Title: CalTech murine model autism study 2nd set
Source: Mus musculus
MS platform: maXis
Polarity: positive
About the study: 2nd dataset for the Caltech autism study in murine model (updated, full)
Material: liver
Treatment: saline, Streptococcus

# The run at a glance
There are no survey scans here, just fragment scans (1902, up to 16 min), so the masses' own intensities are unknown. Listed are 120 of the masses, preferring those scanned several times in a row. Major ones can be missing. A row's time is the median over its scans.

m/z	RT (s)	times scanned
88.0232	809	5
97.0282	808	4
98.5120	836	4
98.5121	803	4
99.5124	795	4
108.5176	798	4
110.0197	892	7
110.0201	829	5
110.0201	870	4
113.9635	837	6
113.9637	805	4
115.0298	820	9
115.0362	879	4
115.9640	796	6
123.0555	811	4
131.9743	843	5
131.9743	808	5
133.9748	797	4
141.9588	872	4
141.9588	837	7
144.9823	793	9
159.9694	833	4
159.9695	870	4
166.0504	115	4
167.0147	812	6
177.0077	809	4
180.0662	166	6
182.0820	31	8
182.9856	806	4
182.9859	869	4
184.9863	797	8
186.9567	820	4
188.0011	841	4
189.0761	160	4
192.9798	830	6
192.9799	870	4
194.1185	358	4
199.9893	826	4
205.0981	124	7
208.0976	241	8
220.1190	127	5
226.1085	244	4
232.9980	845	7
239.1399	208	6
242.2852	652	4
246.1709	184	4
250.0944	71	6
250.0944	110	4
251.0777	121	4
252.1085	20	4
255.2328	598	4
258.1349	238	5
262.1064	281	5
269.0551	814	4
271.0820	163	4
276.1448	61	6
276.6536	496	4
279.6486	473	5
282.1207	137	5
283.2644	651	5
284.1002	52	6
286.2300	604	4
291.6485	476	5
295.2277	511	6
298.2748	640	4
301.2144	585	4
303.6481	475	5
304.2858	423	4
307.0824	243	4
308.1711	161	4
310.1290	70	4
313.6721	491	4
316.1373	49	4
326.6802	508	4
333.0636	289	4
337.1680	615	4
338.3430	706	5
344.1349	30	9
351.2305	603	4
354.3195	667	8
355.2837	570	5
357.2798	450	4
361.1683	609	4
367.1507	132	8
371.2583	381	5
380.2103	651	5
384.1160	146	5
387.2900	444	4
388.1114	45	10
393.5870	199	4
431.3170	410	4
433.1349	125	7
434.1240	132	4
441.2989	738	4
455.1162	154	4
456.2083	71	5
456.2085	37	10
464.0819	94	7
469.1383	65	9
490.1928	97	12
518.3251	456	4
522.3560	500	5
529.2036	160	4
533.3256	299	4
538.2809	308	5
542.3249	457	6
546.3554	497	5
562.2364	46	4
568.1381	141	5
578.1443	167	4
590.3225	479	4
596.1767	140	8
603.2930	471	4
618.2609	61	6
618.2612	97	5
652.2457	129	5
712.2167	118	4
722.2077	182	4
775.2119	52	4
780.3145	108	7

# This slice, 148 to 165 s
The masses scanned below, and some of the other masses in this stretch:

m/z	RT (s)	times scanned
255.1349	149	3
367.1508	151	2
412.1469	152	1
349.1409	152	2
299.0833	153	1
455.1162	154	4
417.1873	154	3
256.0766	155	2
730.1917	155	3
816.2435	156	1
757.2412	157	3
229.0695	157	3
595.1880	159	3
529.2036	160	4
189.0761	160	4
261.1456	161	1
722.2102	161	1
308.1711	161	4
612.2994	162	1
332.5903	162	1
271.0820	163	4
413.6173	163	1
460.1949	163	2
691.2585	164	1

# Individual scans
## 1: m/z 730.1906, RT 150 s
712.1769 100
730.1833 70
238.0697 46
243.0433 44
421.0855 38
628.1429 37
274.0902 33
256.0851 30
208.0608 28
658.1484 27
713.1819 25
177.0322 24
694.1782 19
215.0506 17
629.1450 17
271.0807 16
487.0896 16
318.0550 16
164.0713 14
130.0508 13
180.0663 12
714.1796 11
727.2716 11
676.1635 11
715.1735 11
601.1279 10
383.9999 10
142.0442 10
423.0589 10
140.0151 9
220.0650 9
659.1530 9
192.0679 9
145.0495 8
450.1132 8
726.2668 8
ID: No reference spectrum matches. Candidate ion formulas, none certain: C34H37NO15P+ 0.24. Small ions: 130.0508 C5H8NO3+.

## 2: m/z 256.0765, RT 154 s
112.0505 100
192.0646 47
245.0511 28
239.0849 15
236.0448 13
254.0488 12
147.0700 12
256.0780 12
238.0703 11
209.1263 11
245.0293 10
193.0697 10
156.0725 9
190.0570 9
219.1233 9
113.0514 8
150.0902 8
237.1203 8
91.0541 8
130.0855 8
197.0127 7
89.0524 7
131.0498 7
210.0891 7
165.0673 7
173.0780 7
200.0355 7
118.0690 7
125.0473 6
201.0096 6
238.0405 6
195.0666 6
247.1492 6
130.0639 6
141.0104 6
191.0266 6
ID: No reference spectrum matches. No confident formula. Small ions: 112.0505 C4H6N3O+, 91.0541 C7H7+.

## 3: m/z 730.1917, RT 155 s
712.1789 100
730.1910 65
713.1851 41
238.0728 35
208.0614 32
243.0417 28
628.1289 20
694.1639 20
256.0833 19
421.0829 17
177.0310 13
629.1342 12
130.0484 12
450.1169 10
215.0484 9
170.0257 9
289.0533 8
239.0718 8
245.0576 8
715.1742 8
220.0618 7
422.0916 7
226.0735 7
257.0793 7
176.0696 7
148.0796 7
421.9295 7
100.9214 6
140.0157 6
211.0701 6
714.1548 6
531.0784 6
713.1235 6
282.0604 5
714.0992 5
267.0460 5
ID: C35H27F3N7O8+ fits the precursor's mass; [M+H]+ of C35H26F3N7O8. Structure not assigned.
Assigned peaks:
730.1910 = C35H27F3N7O8+ (precursor)
714.1548 = C34H23F3N7O8+
712.1789 = C35H25F3N7O7+
628.1289 = C31H20F2N5O8+
211.0701 = C7H10F3N2O2+
177.0310 = C5H6FN2O4+
140.0157 = C3H4F2NO3+

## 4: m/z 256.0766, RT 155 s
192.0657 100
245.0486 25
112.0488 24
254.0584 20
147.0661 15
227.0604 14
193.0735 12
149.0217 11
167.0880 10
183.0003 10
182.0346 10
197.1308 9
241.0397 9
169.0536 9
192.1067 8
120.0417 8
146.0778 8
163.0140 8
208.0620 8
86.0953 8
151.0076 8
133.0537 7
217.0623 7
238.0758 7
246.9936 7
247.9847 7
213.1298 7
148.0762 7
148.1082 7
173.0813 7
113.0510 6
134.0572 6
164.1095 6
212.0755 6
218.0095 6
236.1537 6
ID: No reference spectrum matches. No confident formula.

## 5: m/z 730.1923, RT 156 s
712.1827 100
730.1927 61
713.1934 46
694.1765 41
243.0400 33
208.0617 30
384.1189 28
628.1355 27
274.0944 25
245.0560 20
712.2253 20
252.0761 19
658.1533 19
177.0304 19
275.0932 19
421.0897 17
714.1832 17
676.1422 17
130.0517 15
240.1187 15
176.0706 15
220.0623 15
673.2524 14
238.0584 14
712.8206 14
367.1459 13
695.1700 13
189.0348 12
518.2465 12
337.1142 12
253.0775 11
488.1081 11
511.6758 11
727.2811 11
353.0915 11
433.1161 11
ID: Formula only (level 4): C28H30F3N7O13, [M+H]+.
Assigned peaks:
730.1927 = C28H31F3N7O13+ (precursor)
713.1934 = C28H30F3N7O12+•
712.1827 = C28H29F3N7O12+
694.1765 = C28H27F3N7O11+
676.1422 = C28H23F3N6O11+•
628.1355 = C24H24F2N5O13+
245.0560 = C12H9N2O4+
243.0400 = C12H7N2O4+
176.0706 = C10H10NO2+

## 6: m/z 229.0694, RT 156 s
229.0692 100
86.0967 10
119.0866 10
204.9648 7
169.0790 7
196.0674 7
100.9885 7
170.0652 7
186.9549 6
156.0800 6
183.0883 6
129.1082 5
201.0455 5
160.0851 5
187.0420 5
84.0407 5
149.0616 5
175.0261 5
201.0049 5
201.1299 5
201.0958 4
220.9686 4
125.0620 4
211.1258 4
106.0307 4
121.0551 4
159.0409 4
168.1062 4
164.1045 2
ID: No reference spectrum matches. No confident formula.

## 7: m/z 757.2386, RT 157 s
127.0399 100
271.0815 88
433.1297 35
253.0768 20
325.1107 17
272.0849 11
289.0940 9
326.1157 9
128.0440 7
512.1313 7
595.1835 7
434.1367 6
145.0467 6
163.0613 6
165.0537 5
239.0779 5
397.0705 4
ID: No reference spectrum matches. No confident formula. Precursor loses C12H20O10 to 433.1297. Small ions: 127.0399 C6H7O3+.

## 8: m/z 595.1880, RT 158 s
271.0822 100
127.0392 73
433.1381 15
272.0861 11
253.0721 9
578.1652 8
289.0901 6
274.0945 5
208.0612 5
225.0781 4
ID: Tentative composition C24H35O17+. This scan alone may not settle the call.
Assigned peaks:
271.0822 = C12H15O7+
253.0721 = C12H13O6+
127.0392 = C6H7O3+

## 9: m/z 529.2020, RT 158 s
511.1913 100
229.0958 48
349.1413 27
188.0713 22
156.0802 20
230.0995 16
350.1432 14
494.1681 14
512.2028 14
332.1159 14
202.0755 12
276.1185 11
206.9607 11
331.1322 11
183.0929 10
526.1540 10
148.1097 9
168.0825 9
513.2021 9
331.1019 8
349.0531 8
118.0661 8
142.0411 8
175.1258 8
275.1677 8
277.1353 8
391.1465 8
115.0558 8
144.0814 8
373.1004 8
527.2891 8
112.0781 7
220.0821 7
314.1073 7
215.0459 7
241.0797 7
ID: Likely formula C23H32N2O12 ([M+H]+, ion C23H33N2O12+). This scan alone may not settle the call.
Chance of each structure for C23H32N2O12 [M+H]+:
NC(Cc1c[nH]c2ccccc12)C(=O)OC1C(OC2(CO)OC(CO)C(O)C2O)OC(CO)C(O)C1O, p=0.11
not listed, p=0.89
Assigned peaks:
512.2028 = C23H32N2O11+•
511.1913 = C23H31N2O11+
494.1681 = C23H28NO11+
349.1413 = C17H21N2O6+
349.0531 = C11H13N2O11+
332.1159 = C20H16N2O3+•
331.1322 = C22H19O3+
331.1019 = C14H19O9+
314.1073 = C10H20NO10+
277.1353 = C18H17N2O+
229.0958 = C10H15NO5+•
220.0821 = C8H14NO6+
215.0459 = C11H7N2O3+
188.0713 = C11H10NO2+
183.0929 = C12H11N2+
156.0802 = C11H10N+
144.0814 = C10H10N+
118.0661 = C8H8N+

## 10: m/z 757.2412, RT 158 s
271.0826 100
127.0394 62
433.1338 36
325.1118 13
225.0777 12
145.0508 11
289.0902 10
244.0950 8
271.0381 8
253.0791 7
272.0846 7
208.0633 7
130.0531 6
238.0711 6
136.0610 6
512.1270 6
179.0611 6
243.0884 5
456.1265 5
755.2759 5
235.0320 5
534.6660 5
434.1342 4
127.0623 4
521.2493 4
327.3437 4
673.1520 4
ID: Precursor ion composition C24H46N4O21P+; no structure assigned.
Assigned peaks:
521.2493 = C19H42N2O12P+
512.1270 = C18H26NO16+
456.1265 = C16H27NO12P+
433.1338 = C12H26N4O11P+
244.0950 = C7H19NO6P+
243.0884 = C12H11N4O2+
238.0711 = C11H12NO5+
225.0777 = C12H9N4O+
179.0611 = C12H7N2+
136.0610 = C4H10NO4+
127.0623 = C4H7N4O+
127.0394 = C6H7O3+

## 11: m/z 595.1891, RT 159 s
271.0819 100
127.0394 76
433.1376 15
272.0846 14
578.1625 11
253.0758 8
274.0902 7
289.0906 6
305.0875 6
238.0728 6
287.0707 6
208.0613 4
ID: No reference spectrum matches. No confident formula. Precursor loses NH3 to 578.1625, C6H10O5 to 433.1376, C12H20O10 to 271.0819. Small ions: 127.0394 C6H7O3+.

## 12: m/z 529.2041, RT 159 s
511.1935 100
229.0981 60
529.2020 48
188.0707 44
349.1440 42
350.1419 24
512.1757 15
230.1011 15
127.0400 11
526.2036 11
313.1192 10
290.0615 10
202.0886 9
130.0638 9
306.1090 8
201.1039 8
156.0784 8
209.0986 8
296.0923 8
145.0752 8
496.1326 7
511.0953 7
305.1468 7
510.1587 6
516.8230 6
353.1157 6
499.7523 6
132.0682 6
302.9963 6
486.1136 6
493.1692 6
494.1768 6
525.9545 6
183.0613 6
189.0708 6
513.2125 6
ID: Likely formula C23H32N2O12 ([M+H]+, ion C23H33N2O12+). This scan alone may not settle the call.
Chance of each structure for C23H32N2O12 [M+H]+:
NC(Cc1c[nH]c2ccccc12)C(=O)OC1C(OC2(CO)OC(CO)C(O)C2O)OC(CO)C(O)C1O, p=0.11
not listed, p=0.89
Assigned peaks:
529.2020 = C23H33N2O12+ (precursor)
512.1757 = C23H30NO12+
511.1935 = C23H31N2O11+
349.1440 = C22H21O4+
229.0981 = C13H13N2O2+
189.0708 = C15H9+
188.0707 = C11H10NO2+
183.0613 = C4H11N2O6+
127.0400 = C6H7O3+

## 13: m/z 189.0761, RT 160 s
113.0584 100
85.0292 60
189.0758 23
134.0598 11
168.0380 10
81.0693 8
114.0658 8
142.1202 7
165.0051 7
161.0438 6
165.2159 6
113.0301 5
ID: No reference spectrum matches. No confident formula. Small ions: 114.0658 C4H8N3O+, 85.0292 C4H5O2+, 81.0693 C6H9+.

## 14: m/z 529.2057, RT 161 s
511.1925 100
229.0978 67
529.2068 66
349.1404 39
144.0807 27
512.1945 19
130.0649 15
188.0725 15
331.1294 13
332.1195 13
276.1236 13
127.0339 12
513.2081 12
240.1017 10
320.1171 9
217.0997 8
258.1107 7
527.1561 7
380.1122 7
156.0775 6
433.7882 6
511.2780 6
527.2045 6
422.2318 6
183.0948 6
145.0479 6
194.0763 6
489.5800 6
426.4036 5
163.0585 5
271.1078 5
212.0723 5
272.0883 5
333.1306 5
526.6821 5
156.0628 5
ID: Likely formula C23H32N2O12 ([M+H]+, ion C23H33N2O12+).
Chance of each structure for C23H32N2O12 [M+H]+:
NC(Cc1c[nH]c2ccccc12)C(=O)OC1C(OC2(CO)OC(CO)C(O)C2O)OC(CO)C(O)C1O, p=0.12
not listed, p=0.88
Assigned peaks:
511.1925 = C23H31N2O11+
380.1122 = C21H18NO6+
349.1404 = C17H21N2O6+
333.1306 = C13H21N2O8+
332.1195 = C10H22NO11+
331.1294 = C17H19N2O5+
276.1236 = C15H18NO4+
271.1078 = C15H15N2O3+
240.1017 = C15H14NO2+
229.0978 = C13H13N2O2+
144.0807 = C10H10N+
130.0649 = C9H8N+

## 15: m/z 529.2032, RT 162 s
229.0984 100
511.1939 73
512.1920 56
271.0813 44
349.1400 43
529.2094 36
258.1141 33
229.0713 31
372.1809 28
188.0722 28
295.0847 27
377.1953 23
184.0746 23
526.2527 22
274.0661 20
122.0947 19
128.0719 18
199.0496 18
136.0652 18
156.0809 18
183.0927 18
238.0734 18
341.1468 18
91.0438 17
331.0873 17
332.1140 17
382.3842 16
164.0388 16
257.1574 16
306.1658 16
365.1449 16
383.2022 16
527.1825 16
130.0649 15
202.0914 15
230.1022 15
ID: Likely formula C23H32N2O12 ([M+H]+, ion C23H33N2O12+). This scan alone may not settle the call.
Chance of each structure for C23H32N2O12 [M+H]+:
NC(Cc1c[nH]c2ccccc12)C(=O)OC1C(OC2(CO)OC(CO)C(O)C2O)OC(CO)C(O)C1O, p=0.11
not listed, p=0.89
Assigned peaks:
529.2094 = C23H33N2O12+ (precursor)
511.1939 = C23H31N2O11+
377.1953 = C21H29O6+
372.1809 = C21H26NO5+
365.1449 = C15H25O10+
349.1400 = C17H21N2O6+
341.1468 = C16H23NO7+•
332.1140 = C17H18NO6+
331.0873 = C10H19O12+
271.0813 = C12H15O7+
258.1141 = C15H16NO3+
238.0734 = C14H10N2O2+•
229.0984 = C13H13N2O2+
229.0713 = C10H13O6+
199.0496 = C11H7N2O2+
183.0927 = C12H11N2+
156.0809 = C11H10N+
130.0649 = C9H8N+

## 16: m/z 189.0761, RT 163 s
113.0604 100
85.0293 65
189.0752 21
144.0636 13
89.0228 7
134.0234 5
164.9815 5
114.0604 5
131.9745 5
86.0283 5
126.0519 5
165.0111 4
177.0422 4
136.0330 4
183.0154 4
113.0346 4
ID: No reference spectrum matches. Candidate ion formulas, none certain: C8H13O5+ 0.44. Small ions: 113.0604 C6H9O2+, 89.0228 C3H5O3+, 85.0293 C4H5O2+.

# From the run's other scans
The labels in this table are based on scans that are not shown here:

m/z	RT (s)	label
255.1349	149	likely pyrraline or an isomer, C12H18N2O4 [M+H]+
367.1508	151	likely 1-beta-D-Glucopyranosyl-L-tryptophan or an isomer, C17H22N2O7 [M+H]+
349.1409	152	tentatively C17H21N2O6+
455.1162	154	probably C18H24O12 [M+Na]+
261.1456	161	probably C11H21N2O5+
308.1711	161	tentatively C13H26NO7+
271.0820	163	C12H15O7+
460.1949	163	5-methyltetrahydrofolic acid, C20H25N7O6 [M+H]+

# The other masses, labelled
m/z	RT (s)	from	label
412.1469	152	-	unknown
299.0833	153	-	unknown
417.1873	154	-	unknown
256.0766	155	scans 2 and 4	unknown
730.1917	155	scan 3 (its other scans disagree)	probably C35H26F3N7O8 [M+H]+
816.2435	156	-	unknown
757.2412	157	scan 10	C24H46N4O21P+
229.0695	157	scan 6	unknown
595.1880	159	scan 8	tentatively C24H35O17+
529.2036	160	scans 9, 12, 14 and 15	probably C23H32N2O12 [M+H]+
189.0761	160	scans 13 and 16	unknown
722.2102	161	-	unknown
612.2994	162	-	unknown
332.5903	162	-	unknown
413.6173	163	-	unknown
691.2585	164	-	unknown